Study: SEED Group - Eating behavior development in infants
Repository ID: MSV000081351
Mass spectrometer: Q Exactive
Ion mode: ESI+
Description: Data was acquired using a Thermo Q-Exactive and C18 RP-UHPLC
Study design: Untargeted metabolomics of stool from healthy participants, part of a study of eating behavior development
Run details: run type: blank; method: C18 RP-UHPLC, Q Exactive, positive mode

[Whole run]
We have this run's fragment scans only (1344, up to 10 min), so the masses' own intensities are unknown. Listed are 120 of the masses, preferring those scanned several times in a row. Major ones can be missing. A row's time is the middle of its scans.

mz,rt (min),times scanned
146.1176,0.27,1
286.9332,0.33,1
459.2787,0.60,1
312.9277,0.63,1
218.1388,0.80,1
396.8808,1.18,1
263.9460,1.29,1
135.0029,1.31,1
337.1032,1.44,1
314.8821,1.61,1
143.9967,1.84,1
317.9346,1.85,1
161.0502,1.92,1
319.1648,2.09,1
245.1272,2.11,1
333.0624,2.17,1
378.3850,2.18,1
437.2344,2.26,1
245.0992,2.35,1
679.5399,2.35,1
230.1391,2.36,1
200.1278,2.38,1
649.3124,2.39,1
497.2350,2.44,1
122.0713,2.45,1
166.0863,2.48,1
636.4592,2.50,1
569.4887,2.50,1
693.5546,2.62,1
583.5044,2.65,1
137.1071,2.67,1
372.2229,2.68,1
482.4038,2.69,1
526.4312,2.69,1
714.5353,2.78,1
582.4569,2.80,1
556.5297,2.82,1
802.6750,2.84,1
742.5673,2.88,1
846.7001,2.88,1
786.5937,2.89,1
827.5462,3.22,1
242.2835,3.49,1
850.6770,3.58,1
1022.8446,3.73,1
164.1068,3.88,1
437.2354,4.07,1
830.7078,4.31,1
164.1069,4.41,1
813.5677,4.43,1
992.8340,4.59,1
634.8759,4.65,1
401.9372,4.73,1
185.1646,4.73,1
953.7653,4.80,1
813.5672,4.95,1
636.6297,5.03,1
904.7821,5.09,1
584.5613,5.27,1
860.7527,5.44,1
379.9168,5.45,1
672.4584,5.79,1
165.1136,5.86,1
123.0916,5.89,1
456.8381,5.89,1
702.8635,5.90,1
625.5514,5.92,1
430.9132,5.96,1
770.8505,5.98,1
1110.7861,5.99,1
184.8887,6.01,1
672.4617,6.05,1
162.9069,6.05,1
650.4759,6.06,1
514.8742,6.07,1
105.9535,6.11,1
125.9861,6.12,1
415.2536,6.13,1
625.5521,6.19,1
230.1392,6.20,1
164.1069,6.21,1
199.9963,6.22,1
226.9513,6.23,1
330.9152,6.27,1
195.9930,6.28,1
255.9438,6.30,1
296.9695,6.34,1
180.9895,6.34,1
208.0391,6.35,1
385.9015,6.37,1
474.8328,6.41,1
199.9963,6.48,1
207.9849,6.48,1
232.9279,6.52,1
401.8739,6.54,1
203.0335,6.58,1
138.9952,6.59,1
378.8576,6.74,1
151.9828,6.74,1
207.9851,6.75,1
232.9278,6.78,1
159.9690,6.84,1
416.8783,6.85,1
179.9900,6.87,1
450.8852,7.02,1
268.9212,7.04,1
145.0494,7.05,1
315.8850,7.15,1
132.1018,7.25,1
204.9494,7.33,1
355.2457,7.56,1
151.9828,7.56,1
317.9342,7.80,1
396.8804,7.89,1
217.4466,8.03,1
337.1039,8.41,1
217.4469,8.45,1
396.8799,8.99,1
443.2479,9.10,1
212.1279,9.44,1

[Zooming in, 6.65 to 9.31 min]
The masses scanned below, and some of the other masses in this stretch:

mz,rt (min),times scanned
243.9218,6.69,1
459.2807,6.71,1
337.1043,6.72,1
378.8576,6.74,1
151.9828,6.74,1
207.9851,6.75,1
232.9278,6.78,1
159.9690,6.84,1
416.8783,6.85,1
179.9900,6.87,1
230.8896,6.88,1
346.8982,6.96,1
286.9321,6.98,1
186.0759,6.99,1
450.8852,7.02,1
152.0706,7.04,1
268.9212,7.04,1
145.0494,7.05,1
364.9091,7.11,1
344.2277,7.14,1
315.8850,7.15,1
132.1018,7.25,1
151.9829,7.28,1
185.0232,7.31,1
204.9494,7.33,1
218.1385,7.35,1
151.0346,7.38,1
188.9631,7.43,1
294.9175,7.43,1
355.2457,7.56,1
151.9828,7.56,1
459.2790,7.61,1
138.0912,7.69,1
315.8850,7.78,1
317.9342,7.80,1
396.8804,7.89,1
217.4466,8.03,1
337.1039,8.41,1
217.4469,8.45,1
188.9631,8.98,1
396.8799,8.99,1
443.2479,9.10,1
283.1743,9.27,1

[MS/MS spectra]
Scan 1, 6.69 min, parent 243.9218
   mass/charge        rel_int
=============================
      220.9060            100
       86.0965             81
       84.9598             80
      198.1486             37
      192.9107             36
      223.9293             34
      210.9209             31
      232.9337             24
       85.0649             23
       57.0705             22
No annotation.

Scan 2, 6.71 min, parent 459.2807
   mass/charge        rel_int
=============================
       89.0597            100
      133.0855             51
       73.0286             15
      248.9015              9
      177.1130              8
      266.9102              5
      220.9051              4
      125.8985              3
[M+H]+ of C20H42O11: decaethylene glycol, OCCOCCOCCOCCOCCOCCOCCOCCOCCOCCO. Class: Organooxygen compounds.
Chance of each structure for C20H42O11 [M+H]+:
  decaethylene glycol, OCCOCCOCCOCCOCCOCCOCCOCCOCCOCCO (0.90)
  none of these (0.10)
Peak assignments:
  m/z 73.0286 C3H5O2+
  m/z 89.0597 C4H9O2+ from *CCOCCO
  m/z 133.0855 C6H13O3+ from *CCOCCOCCO
  m/z 177.1130 C8H17O4+ from *CCOCCOCCOCCO

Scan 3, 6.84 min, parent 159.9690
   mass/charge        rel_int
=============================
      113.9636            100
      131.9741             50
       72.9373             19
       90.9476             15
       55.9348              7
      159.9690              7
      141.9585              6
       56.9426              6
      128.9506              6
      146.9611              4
Reads as inorganic or metal-containing ion.

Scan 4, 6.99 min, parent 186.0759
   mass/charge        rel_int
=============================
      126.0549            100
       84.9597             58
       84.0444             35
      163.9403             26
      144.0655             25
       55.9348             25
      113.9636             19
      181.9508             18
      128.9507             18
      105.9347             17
Ion formula C8H12NO4+; adduct and structure open. Some main peaks are unassigned, so the spectrum may be mixed.

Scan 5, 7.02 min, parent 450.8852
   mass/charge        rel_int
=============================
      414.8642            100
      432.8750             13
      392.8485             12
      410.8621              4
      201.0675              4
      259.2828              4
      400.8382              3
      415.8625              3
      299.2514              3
Mass differences fit H2O to 432.8750, 2 H2O to 414.8642.

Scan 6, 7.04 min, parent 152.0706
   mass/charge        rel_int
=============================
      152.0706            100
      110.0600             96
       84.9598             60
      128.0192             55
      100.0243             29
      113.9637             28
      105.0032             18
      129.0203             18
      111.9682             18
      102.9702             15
Likely formula C8H9NO2 ([M+H]+, ion C8H10NO2+). Some main peaks are unassigned, so the spectrum may be mixed.

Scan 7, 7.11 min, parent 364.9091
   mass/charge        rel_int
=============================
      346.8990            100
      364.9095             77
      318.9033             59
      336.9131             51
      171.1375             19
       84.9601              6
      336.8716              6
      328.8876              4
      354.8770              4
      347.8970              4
Reads as inorganic or metal-containing ion.

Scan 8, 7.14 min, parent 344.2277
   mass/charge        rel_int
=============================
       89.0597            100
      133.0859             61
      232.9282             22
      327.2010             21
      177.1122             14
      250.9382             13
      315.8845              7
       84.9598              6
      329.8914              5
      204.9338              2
[M+NH4]+ of C14H30O8; best candidate, uncertain: heptaethylene glycol, OCCOCCOCCOCCOCCOCCOCCO. This ion alone may not settle the call.
Peak assignments:
  m/z 89.0597 C4H9O2+
  m/z 133.0859 C6H13O3+
  m/z 177.1122 C8H17O4+
  m/z 327.2010 C14H31O8+ (NH3 lost)

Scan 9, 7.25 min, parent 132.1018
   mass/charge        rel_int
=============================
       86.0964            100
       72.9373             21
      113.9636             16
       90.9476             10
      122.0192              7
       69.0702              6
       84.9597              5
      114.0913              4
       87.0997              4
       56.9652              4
Likely formula C6H13NO2 ([M+H]+, ion C6H14NO2+). Class: Carboxylic acids and derivatives.
Chance of each structure for C6H13NO2 [M+H]+:
  Leucine, CC(C)CC(N)C(=O)O (0.14)
  Isoleucine, CCC(C)C(N)C(=O)O (0.12)
  Norleucine, CCCCC(N)C(=O)O (0.05)
  none of these (0.69)
Peak assignments:
  m/z 69.0702 C5H9+ (CH5NO2 lost)
  m/z 86.0964 C5H12N+ (CH2O2 lost)
  m/z 114.0913 C6H12NO+ (H2O lost)

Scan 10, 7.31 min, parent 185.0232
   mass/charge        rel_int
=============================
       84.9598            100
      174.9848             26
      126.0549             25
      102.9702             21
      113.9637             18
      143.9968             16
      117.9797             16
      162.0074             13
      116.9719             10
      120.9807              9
Probably not a sample metabolite as such: calcium adduct ion, CaC5H9N2O3+.

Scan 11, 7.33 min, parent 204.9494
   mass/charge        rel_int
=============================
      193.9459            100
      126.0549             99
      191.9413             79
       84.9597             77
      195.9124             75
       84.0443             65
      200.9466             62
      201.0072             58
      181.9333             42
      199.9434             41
No confident match or formula.

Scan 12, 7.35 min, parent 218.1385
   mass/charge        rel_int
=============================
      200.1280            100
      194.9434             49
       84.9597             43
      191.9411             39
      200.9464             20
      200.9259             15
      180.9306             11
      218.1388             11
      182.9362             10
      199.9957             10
Tentative composition C10H20NO4+.

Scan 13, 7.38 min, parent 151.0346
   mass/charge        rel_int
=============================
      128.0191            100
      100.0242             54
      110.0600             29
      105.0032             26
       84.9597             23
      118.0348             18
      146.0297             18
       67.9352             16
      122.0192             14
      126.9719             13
Unknown.

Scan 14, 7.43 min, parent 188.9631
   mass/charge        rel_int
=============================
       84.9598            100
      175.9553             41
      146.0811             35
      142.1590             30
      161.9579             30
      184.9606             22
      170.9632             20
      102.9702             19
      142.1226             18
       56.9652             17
Unassigned.

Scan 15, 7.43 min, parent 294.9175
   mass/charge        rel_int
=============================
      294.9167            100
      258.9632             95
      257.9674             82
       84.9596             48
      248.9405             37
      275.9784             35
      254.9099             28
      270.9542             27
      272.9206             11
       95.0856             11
Reads as inorganic or metal-containing ion.

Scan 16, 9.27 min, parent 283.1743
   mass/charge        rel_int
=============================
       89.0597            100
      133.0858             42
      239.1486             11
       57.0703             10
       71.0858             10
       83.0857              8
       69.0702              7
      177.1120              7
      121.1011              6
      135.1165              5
Tentative composition C12H27O7+. Possibly formed in the source.
Peak assignments:
  m/z 57.0703 C4H9+
  m/z 69.0702 C5H9+
  m/z 71.0858 C5H11+
  m/z 83.0857 C6H11+
  m/z 89.0597 C4H9O2+
  m/z 121.1011 C9H13+
  m/z 133.0858 C6H13O3+
  m/z 135.1165 C10H15+
  m/z 177.1120 C8H17O4+
  m/z 239.1486 C10H23O6+ (C2H4O lost)

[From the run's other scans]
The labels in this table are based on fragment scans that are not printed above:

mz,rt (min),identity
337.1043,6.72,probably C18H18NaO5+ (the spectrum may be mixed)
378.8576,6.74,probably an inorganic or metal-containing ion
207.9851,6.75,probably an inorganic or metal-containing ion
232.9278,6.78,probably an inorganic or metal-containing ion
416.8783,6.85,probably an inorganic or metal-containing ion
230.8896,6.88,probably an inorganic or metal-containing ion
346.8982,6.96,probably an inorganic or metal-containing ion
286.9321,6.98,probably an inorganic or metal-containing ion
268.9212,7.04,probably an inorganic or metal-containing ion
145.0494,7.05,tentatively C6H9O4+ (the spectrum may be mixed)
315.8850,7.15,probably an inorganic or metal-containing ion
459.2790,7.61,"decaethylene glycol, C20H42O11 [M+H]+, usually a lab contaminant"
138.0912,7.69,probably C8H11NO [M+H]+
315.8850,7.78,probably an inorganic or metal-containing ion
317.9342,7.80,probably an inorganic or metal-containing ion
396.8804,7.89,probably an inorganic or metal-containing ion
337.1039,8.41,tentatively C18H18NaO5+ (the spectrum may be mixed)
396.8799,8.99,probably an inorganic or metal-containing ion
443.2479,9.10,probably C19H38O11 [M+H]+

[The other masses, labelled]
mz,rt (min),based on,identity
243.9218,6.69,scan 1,not assigned
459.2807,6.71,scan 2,"decaethylene glycol, C20H42O11 [M+H]+, usually a lab contaminant"
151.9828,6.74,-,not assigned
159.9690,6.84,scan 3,probably an inorganic or metal-containing ion
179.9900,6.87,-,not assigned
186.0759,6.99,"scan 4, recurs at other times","probably C8H12NO4+ (the spectrum may be mixed) (perhaps background, or a peak's tail)"
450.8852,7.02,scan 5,not assigned
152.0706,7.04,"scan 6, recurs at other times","probably C8H9NO2 [M+H]+ (the spectrum may be mixed) (perhaps background, or a peak's tail)"
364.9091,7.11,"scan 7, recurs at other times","probably an inorganic or metal-containing ion (perhaps background, or a peak's tail)"
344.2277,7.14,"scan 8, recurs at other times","tentatively heptaethylene glycol, C14H30O8 [M+NH4]+, usually a lab contaminant (perhaps background, or a peak's tail)"
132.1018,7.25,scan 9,probably C6H13NO2 [M+H]+
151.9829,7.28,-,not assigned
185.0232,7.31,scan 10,probably a calcium adduct ion
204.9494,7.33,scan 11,not assigned
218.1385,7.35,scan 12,tentatively C10H20NO4+
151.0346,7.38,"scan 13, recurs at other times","not assigned (perhaps background, or a peak's tail)"
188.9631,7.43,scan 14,not assigned
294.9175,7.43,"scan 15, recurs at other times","probably an inorganic or metal-containing ion (perhaps background, or a peak's tail)"
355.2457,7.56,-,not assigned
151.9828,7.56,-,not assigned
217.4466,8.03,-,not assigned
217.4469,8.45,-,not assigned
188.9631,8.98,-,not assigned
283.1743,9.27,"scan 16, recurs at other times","tentatively C12H27O7+ (perhaps background, or a peak's tail)"